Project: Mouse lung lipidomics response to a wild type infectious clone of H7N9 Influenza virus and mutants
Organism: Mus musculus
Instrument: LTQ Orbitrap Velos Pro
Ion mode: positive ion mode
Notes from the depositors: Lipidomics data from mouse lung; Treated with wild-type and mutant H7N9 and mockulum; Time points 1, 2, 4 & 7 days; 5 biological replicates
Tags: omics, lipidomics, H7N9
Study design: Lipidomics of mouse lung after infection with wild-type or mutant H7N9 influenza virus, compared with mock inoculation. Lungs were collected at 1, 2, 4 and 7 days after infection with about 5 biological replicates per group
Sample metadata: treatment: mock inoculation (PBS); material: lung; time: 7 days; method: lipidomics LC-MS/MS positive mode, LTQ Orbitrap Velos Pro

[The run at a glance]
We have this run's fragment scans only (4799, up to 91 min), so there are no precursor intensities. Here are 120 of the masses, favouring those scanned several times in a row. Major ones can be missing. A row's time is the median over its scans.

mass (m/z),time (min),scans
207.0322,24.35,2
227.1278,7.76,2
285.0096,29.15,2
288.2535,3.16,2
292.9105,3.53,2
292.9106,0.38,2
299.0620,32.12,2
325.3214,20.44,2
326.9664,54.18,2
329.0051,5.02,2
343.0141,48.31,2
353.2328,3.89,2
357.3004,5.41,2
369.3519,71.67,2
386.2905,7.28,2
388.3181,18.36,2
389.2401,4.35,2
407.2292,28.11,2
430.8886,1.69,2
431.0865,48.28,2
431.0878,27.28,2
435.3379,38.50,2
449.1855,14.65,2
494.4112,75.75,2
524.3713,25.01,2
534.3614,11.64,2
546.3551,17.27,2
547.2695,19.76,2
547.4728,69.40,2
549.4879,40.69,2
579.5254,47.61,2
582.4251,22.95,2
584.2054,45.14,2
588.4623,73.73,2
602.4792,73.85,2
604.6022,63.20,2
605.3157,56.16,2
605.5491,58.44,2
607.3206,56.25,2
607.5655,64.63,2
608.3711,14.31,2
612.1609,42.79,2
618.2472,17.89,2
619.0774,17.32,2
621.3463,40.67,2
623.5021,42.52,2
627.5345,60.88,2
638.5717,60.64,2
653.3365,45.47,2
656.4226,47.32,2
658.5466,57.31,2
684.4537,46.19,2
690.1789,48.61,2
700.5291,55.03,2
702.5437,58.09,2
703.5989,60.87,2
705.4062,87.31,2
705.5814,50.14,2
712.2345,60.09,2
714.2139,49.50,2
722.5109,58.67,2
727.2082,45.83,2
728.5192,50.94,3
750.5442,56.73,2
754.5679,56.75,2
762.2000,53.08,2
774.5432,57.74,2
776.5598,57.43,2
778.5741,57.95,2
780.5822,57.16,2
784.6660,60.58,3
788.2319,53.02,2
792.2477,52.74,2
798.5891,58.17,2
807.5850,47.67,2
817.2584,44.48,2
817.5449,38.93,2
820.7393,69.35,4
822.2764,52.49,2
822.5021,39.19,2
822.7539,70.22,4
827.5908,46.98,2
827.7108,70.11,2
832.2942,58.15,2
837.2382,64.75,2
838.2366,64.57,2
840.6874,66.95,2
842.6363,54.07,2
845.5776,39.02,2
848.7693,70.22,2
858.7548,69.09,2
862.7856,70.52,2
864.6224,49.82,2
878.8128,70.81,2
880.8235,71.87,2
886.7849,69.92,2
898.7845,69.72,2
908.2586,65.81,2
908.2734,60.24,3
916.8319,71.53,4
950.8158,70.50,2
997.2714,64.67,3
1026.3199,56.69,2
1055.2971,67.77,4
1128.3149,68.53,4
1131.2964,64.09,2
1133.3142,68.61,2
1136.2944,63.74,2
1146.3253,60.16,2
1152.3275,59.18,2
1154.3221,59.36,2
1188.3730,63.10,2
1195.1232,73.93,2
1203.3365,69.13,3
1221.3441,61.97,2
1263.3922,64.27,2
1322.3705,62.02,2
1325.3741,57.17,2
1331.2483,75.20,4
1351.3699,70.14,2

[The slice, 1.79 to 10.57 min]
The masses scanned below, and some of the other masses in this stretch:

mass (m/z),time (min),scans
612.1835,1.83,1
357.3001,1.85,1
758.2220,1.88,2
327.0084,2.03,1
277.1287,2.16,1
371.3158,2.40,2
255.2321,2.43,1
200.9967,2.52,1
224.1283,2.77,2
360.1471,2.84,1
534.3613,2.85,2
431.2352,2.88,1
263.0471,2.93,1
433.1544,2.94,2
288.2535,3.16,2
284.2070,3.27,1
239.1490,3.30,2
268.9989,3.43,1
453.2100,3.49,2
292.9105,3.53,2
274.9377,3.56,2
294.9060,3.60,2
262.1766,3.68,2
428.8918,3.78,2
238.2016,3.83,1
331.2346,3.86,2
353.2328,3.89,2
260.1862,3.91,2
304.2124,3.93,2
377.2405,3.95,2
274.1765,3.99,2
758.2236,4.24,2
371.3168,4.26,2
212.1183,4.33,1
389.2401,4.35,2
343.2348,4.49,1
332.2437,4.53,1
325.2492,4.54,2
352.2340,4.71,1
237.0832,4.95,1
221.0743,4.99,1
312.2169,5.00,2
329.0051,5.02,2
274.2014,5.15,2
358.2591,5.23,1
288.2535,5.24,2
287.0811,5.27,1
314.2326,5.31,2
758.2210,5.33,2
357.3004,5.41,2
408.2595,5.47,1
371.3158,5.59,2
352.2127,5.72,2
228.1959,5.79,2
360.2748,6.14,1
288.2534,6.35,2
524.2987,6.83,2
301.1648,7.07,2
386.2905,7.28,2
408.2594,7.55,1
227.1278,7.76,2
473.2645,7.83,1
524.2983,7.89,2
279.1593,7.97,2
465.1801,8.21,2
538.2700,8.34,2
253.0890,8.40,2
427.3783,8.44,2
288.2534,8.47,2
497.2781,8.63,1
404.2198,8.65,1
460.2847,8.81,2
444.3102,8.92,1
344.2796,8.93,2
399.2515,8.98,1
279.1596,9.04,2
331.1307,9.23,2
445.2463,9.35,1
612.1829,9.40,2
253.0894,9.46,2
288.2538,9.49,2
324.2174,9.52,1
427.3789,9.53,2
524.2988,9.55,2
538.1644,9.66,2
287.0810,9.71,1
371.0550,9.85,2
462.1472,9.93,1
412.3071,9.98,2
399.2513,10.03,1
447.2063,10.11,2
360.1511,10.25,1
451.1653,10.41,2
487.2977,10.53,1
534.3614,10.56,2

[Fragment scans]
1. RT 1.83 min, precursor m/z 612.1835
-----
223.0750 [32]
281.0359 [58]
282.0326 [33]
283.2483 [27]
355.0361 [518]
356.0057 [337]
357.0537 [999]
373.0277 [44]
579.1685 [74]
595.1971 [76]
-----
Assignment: Reads as siloxane background ion. This scan alone may not settle the call. Confidence 0.93.

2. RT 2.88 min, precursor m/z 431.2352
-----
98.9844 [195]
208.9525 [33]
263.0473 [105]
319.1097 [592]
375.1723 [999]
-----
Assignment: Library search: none. Tentative formulas, best first: C25H36O4P+, score 0.20. Losses from the precursor: C4H8 to 375.1723.

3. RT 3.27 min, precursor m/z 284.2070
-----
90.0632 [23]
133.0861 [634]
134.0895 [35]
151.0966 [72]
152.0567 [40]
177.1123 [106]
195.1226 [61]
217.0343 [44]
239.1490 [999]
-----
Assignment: Ion formula probably C12H30NO6+. Confidence 0.68.
Possible structures for C12H26O6 [M+NH4]+ (probability):
3,6,9,12,15-Pentaoxaheptadecan-1-ol, CCOCCOCCOCCOCCOCCO, p=12%
other, p=88%
Assigned peaks:
m/z 239.1490 C10H23O6+ (loss of C2H7N)
m/z 195.1226 C8H19O5+ (loss of C4H11NO)
m/z 151.0966 C6H15O4+
m/z 133.0861 C6H13O3+

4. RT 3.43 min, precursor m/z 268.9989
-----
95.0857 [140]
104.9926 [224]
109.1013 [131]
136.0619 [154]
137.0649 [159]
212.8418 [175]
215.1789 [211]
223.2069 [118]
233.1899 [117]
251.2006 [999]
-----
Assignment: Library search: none. Formula: undetermined.

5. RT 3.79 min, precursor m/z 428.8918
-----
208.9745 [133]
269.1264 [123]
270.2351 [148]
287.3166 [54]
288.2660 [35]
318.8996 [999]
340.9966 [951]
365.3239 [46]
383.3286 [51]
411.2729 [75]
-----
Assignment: The ion is C9H16Cl6O4P+. This scan alone may not settle the call. Some main peaks are unassigned, so the spectrum may be mixed.

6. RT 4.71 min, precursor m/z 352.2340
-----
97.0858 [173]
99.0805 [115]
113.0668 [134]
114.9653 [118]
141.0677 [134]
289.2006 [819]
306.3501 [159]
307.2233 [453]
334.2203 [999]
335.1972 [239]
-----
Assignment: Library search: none. Formula: undetermined. Low-mass fragments fit 99.0805 C6H11O+.

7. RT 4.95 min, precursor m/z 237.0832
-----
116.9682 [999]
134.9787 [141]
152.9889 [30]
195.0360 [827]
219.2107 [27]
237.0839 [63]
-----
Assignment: Reads as inorganic or metal-containing ion. Confidence 0.93.

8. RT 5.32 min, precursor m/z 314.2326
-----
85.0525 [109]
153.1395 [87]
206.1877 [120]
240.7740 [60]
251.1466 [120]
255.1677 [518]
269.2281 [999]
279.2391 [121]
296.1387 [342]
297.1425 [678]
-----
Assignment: The ion is C17H32NO4+. This scan alone may not settle the call. Some main peaks are unassigned, so the spectrum may be mixed.

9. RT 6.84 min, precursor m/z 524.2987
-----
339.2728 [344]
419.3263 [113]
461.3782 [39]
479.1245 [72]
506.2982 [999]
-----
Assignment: The ion is C24H47NO9P+. This scan alone may not settle the call. Some main peaks are unassigned, so the spectrum may be mixed.

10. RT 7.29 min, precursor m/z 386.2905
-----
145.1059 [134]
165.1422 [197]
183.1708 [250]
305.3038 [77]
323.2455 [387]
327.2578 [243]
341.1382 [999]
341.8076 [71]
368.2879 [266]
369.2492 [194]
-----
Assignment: Ion formula probably C21H40NO5+. This scan alone may not settle the call. Some main peaks are unassigned, so the spectrum may be mixed.

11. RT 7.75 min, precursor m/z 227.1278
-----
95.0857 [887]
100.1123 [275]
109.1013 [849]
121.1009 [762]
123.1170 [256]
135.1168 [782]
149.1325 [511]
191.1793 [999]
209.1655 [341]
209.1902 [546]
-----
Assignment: Likely formula C12H18O4 ([M+H]+, ion C12H19O4+). Confidence 0.77.
Assigned peaks:
m/z 149.1325 C11H17+ (loss of CH2O4)
m/z 135.1168 C10H15+ (loss of C2H4O4)
m/z 123.1170 C9H15+
m/z 121.1009 C9H13+
m/z 109.1013 C8H13+
m/z 95.0857 C7H11+

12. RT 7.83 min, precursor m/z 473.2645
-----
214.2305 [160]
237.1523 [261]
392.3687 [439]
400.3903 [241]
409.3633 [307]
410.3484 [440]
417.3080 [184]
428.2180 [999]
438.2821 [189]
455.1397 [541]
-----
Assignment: Ion formula probably C26H37N2O6+. Some main peaks are unassigned, so the spectrum may be mixed.

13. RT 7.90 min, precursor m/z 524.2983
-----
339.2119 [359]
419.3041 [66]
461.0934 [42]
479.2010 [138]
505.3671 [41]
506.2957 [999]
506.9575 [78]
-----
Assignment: The ion is C24H47NO9P+. This scan alone may not settle the call. Some main peaks are unassigned, so the spectrum may be mixed.

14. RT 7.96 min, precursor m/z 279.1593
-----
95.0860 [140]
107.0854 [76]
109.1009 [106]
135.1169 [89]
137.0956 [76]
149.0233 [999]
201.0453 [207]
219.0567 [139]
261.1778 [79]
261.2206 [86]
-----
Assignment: Likely formula C16H22O4 ([M+H]+, ion C16H23O4+). Confidence 0.98.
Assigned peaks:
m/z 149.0233 C8H5O3+
m/z 137.0956 C9H13O+
m/z 135.1169 C10H15+
m/z 109.1009 C8H13+
m/z 107.0854 C8H11+
m/z 95.0860 C7H11+

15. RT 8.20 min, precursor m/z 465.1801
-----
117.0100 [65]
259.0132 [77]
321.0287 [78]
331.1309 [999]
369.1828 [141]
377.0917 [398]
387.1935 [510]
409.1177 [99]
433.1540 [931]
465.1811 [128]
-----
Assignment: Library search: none. Formula: undetermined. Losses from the precursor: CH4O to 433.1540.

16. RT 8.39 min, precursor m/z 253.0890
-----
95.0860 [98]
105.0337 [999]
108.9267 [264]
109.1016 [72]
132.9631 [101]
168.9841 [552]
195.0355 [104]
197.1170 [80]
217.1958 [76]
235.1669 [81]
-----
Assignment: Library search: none. Formula: undetermined. Low-mass fragments fit 109.1016 C8H13+, 95.0860 C7H11+.

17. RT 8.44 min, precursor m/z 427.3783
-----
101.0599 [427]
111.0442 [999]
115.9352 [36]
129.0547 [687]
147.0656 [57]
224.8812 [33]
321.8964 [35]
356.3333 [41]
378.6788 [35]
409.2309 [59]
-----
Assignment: Likely formula C26H50O4 ([M+H]+, ion C26H51O4+). Confidence 0.99.
Possible structures for C26H50O4 [M+H]+ (probability):
bis(8-methylnonyl) hexanedioate, CC(C)CCCCCCCOC(=O)CCCCC(=O)OCCCCCCCC(C)C, p=21%
didecyl hexanedioate, CCCCCCCCCCOC(=O)CCCCC(=O)OCCCCCCCCCC, p=8%
bis(5-methyl-2-propan-2-ylhexyl) hexanedioate, CC(C)CCC(COC(=O)CCCCC(=O)OCC(CCC(C)C)C(C)C)C(C)C, p=3%
other, p=68%
Assigned peaks:
m/z 147.0656 C6H11O4+
m/z 129.0547 C6H9O3+
m/z 111.0442 C6H7O2+
m/z 101.0599 C5H9O2+

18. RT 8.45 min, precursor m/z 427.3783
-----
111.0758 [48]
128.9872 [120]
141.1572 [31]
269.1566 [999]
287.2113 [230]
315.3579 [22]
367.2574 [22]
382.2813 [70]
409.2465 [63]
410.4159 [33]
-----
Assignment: The ion is C26H51O4+. This scan alone may not settle the call. Some main peaks are unassigned, so the spectrum may be mixed.

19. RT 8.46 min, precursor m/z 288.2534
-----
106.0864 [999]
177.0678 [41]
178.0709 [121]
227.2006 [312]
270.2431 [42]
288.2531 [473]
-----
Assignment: [M+H]+ of C16H33NO3; probably Lauryl diethanolamide, CCCCCCCCCCCC(=O)N(CCO)CCO or a near isomer. Confidence 0.83. Class: Fatty Acyls.
Possible structures for C16H33NO3 [M+H]+ (probability):
Lauryl diethanolamide, CCCCCCCCCCCC(=O)N(CCO)CCO, p=43%
other, p=57%
Assigned peaks:
m/z 288.2531 C16H34NO3+ (precursor)
m/z 270.2431 C16H32NO2+ (loss of H2O)
m/z 227.2006 C14H27O2+ (loss of C2H7NO)
m/z 106.0864 C4H12NO2+

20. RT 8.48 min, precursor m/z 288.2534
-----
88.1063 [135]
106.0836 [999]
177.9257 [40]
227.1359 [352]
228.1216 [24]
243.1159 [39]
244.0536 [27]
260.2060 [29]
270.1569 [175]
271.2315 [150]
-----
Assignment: Ion formula probably C16H34NO3+. Some main peaks are unassigned, so the spectrum may be mixed.

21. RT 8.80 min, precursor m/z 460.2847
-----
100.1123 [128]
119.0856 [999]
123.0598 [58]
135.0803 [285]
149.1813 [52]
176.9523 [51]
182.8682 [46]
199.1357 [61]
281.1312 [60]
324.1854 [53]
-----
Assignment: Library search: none. Formula: undetermined. Low-mass fragments fit 119.0856 C9H11+, 100.1123 C6H14N+.

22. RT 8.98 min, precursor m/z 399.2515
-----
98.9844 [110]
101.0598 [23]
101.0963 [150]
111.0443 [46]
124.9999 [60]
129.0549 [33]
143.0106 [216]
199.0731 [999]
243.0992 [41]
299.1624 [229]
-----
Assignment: Formula C18H39O7P, ion [M+H]+. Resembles Tri(butoxyethyl)phosphate (P(=O)(OCCOCCCC)(OCCOCCCC)OCCOCCCC) but not peak for peak; possibly an isomer.
Assigned peaks:
m/z 299.1624 C12H28O6P+
m/z 243.0992 C8H20O6P+
m/z 199.0731 C6H16O5P+
m/z 143.0106 C2H8O5P+
m/z 124.9999 C2H6O4P+
m/z 101.0963 C6H13O+
m/z 98.9844 H4O4P+

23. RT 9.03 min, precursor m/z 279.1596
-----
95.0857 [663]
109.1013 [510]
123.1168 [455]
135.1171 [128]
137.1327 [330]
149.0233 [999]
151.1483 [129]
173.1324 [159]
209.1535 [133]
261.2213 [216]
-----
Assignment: Likely formula C16H22O4 ([M+H]+, ion C16H23O4+). Confidence 0.96.
Assigned peaks:
m/z 209.1535 C13H21O2+ (loss of C3H2O2)
m/z 173.1324 C13H17+
m/z 151.1483 C11H19+
m/z 149.0233 C8H5O3+
m/z 137.1327 C10H17+
m/z 135.1171 C10H15+
m/z 123.1168 C9H15+
m/z 109.1013 C8H13+
m/z 95.0857 C7H11+

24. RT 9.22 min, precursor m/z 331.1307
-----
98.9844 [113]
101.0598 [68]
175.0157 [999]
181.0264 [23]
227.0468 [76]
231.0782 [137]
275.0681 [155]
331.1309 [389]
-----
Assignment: Ion formula probably C15H24O6P+. Confidence 0.50.
Possible structures for C15H23O6P [M+H]+ (probability):
CCCCOP(=O)(OCC1(CO)COC1)Oc1ccccc1 (in silico), p=15%
other, p=85%
Assigned peaks:
m/z 331.1309 C15H24O6P+ (precursor)
m/z 275.0681 C11H16O6P+ (loss of C4H8)
m/z 231.0782 C10H16O4P+
m/z 227.0468 C10H12O4P+
m/z 175.0157 C6H8O4P+
m/z 101.0598 C5H9O2+
m/z 98.9844 H4O4P+

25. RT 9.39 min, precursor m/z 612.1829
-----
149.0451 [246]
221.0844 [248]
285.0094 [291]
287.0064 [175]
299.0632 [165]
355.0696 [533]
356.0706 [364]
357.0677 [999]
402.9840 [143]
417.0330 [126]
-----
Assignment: Reads as siloxane background ion. This scan alone may not settle the call. Confidence 0.85.

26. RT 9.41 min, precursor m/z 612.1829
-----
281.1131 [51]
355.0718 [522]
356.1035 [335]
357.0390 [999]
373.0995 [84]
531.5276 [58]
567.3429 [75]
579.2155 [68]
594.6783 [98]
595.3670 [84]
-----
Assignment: Reads as siloxane background ion. This scan alone may not settle the call. Confidence 0.90.

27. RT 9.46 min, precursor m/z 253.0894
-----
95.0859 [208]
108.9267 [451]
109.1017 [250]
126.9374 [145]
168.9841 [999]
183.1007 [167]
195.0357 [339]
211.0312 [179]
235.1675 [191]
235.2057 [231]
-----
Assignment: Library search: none. Formula: undetermined. Low-mass fragments fit 109.1017 C8H13+, 95.0859 C7H11+.

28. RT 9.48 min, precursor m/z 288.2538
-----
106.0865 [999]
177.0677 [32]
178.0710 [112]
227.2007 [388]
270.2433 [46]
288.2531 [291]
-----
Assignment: [M+H]+ of C16H33NO3; probably Lauryl diethanolamide, CCCCCCCCCCCC(=O)N(CCO)CCO or a near isomer. Confidence 0.83. Class: Fatty Acyls.
Possible structures for C16H33NO3 [M+H]+ (probability):
Lauryl diethanolamide, CCCCCCCCCCCC(=O)N(CCO)CCO, p=43%
other, p=57%
Assigned peaks:
m/z 288.2531 C16H34NO3+ (precursor)
m/z 270.2433 C16H32NO2+ (loss of H2O)
m/z 227.2007 C14H27O2+ (loss of C2H7NO)
m/z 106.0865 C4H12NO2+

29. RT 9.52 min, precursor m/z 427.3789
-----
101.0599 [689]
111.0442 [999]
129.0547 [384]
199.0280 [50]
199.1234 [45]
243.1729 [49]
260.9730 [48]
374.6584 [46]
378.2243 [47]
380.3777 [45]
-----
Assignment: Likely formula C26H50O4 ([M+H]+, ion C26H51O4+). Confidence 0.98. Class: Fatty Acyls.
Possible structures for C26H50O4 [M+H]+ (probability):
bis(8-methylnonyl) hexanedioate, CC(C)CCCCCCCOC(=O)CCCCC(=O)OCCCCCCCC(C)C, p=21%
didecyl hexanedioate, CCCCCCCCCCOC(=O)CCCCC(=O)OCCCCCCCCCC, p=8%
bis(5-methyl-2-propan-2-ylhexyl) hexanedioate, CC(C)CCC(COC(=O)CCCCC(=O)OCC(CCC(C)C)C(C)C)C(C)C, p=3%
other, p=68%
Assigned peaks:
m/z 129.0547 C6H9O3+
m/z 111.0442 C6H7O2+
m/z 101.0599 C5H9O2+

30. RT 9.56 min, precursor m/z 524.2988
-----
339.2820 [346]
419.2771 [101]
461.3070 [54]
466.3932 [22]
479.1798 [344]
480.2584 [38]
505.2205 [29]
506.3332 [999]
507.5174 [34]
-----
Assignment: The ion is C24H47NO9P+. This scan alone may not settle the call. Some main peaks are unassigned, so the spectrum may be mixed.

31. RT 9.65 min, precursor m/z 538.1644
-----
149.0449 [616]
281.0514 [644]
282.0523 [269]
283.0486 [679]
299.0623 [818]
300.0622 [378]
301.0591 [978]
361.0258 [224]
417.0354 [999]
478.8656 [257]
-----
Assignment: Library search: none. Formula: undetermined. Low-mass fragments fit 149.0449 C5H9O5+.

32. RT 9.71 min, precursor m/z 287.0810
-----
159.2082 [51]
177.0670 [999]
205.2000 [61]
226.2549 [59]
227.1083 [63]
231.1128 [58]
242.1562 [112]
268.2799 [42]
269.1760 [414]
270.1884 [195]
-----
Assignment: [M+H]+ of C9H20O6P2; best candidate, uncertain: CCC1(COP(C)(=O)OC)COP(C)(=O)OC1. Confidence 0.51.
Possible structures for C9H20O6P2 [M+H]+ (probability):
CCC1(COP(C)(=O)OC)COP(C)(=O)OC1, p=51%
other, p=49%
Assigned peaks:
m/z 177.0670 C7H14O3P+

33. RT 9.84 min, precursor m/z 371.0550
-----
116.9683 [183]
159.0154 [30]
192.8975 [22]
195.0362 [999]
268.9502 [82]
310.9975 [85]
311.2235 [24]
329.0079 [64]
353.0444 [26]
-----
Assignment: Reads as metal adduct ion. Confidence 0.78.

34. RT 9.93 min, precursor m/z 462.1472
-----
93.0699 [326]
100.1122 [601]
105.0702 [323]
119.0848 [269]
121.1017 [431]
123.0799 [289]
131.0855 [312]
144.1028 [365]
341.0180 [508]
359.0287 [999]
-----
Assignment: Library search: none. Formula: undetermined. Low-mass fragments fit 144.1028 C7H14NO2+, 131.0855 C10H11+, 121.1017 C9H13+, 105.0702 C8H9+, 100.1122 C6H14N+, 93.0699 C7H9+.

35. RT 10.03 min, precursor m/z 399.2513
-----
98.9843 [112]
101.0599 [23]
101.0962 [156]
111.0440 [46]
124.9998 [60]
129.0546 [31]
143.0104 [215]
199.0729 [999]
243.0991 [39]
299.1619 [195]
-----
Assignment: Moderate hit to Tri(butoxyethyl)phosphate, CCCCOCCOP(=O)(OCCOCCCC)OCCOCCCC; C18H39O7P as [M+H]+. The formula is firmer than the structure.
Assigned peaks:
m/z 299.1619 C12H28O6P+
m/z 243.0991 C8H20O6P+
m/z 199.0729 C6H16O5P+
m/z 143.0104 C2H8O5P+
m/z 124.9998 C2H6O4P+
m/z 101.0962 C6H13O+
m/z 98.9843 H4O4P+

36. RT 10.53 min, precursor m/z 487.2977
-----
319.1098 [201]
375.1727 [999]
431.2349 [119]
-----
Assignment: Likely formula C29H43O4P ([M+H]+, ion C29H44O4P+). Confidence 0.94. Class: Organic phosphoric acids and derivatives.
Possible structures for C29H43O4P [M+H]+ (probability):
CC(C)(C)c1cc2c(c(C(C)(C)C)c1)OP(=O)(O)Oc1c(cc(C(C)(C)C)cc1C(C)(C)C)C2, p=52%
CC(C)(C)c1ccc2c(C(C)(C)C)c1Cc1c(C(C)(C)C)ccc(c1C(C)(C)C)OP(=O)(O)O2, p=4%
COP1(=O)Oc2c(cc(C(C)(C)C)cc2C(C)(C)C)-c2cc(C(C)(C)C)cc(C(C)(C)C)c2O1, p=4%
CC(C)(C)c1cc2c(c(C(C)(C)C)c1)Cc1c(cc(C(C)(C)C)cc1C(C)(C)C)OP(=O)(O)O2, p=4%
other, p=36%
Assigned peaks:
m/z 431.2349 C25H36O4P+ (loss of C4H8)
m/z 375.1727 C21H28O4P+
m/z 319.1098 C17H20O4P+

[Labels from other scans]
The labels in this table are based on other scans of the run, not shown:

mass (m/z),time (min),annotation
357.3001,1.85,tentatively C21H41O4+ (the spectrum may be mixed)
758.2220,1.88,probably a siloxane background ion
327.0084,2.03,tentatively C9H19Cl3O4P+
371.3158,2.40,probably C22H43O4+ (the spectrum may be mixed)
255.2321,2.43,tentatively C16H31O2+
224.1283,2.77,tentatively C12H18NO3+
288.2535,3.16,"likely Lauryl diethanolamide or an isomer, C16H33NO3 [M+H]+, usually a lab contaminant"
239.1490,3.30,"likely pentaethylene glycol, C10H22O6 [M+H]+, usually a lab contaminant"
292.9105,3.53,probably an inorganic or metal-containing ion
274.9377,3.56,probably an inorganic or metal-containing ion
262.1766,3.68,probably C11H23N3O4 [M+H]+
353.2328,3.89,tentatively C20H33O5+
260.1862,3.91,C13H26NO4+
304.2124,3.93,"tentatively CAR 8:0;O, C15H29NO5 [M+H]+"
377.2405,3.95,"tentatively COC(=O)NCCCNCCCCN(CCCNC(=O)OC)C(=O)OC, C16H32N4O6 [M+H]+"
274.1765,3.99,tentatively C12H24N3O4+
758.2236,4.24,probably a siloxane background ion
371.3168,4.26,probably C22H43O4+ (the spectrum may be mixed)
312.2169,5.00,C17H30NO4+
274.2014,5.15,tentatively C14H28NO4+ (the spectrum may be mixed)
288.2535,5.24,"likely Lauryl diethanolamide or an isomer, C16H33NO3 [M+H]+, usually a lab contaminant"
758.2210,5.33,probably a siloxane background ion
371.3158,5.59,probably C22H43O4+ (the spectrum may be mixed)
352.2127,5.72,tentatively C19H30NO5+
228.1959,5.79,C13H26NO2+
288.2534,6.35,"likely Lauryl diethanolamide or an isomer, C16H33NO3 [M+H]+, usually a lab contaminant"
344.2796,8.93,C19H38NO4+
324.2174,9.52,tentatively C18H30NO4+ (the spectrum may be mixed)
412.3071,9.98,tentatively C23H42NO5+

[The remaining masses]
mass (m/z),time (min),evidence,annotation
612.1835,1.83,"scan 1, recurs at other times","probably a siloxane background ion (perhaps background, or a peak's tail)"
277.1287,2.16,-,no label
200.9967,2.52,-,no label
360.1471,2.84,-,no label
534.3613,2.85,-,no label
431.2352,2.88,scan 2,no label
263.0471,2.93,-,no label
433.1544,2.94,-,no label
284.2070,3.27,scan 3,tentatively C12H30NO6+
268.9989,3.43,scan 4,no label
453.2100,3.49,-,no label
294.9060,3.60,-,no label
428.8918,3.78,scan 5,probably C9H16Cl6O4P+ (the spectrum may be mixed)
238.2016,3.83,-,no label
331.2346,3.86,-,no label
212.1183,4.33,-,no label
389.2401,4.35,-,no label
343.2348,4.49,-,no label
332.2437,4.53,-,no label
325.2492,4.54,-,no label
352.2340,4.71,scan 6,no label
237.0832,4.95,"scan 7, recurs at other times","probably an inorganic or metal-containing ion (perhaps background, or a peak's tail)"
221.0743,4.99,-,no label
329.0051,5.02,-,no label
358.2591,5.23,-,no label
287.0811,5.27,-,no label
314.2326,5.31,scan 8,probably C17H32NO4+ (the spectrum may be mixed)
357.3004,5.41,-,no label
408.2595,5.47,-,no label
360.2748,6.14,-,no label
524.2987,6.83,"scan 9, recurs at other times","probably C24H47NO9P+ (the spectrum may be mixed) (perhaps background, or a peak's tail)"
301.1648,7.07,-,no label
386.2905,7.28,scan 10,tentatively C21H40NO5+ (the spectrum may be mixed)
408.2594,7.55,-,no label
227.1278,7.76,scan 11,probably C12H18O4 [M+H]+
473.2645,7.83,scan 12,tentatively C26H37N2O6+ (the spectrum may be mixed)
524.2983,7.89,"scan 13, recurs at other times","probably C24H47NO9P+ (the spectrum may be mixed) (perhaps background, or a peak's tail)"
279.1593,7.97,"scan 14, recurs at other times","probably C16H22O4 [M+H]+ (perhaps background, or a peak's tail)"
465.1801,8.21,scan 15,no label
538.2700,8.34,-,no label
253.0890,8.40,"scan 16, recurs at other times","no label (perhaps background, or a peak's tail)"
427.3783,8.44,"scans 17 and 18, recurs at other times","probably C26H50O4 [M+H]+ (perhaps background, or a peak's tail)"
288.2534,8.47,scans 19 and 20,"likely Lauryl diethanolamide or an isomer, C16H33NO3 [M+H]+, usually a lab contaminant"
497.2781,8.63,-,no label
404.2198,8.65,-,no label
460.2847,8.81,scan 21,no label
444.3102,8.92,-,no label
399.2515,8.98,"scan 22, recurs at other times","tentatively Tri(butoxyethyl)phosphate or an isomer, C18H39O7P [M+H]+, usually a lab contaminant (perhaps background, or a peak's tail)"
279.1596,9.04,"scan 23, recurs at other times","probably C16H22O4 [M+H]+ (perhaps background, or a peak's tail)"
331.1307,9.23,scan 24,tentatively C15H24O6P+
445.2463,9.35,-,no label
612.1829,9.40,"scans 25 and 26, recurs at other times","probably a siloxane background ion (perhaps background, or a peak's tail)"
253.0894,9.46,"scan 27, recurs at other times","no label (perhaps background, or a peak's tail)"
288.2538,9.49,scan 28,"likely Lauryl diethanolamide or an isomer, C16H33NO3 [M+H]+, usually a lab contaminant"
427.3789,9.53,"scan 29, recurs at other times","probably C26H50O4 [M+H]+ (perhaps background, or a peak's tail)"
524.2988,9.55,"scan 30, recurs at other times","probably C24H47NO9P+ (the spectrum may be mixed) (perhaps background, or a peak's tail)"
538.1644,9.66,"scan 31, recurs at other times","no label (perhaps background, or a peak's tail)"
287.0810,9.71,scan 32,"tentatively CCC1(COP(C)(=O)OC)COP(C)(=O)OC1, C9H20O6P2 [M+H]+, usually a lab contaminant"
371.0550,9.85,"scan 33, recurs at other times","probably a metal adduct ion (perhaps background, or a peak's tail)"
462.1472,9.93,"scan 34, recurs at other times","no label (perhaps background, or a peak's tail)"
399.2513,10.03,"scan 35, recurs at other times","tentatively Tri(butoxyethyl)phosphate or an isomer, C18H39O7P [M+H]+, usually a lab contaminant (perhaps background, or a peak's tail)"
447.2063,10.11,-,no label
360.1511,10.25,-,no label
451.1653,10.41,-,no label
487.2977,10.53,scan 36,probably C29H43O4P [M+H]+
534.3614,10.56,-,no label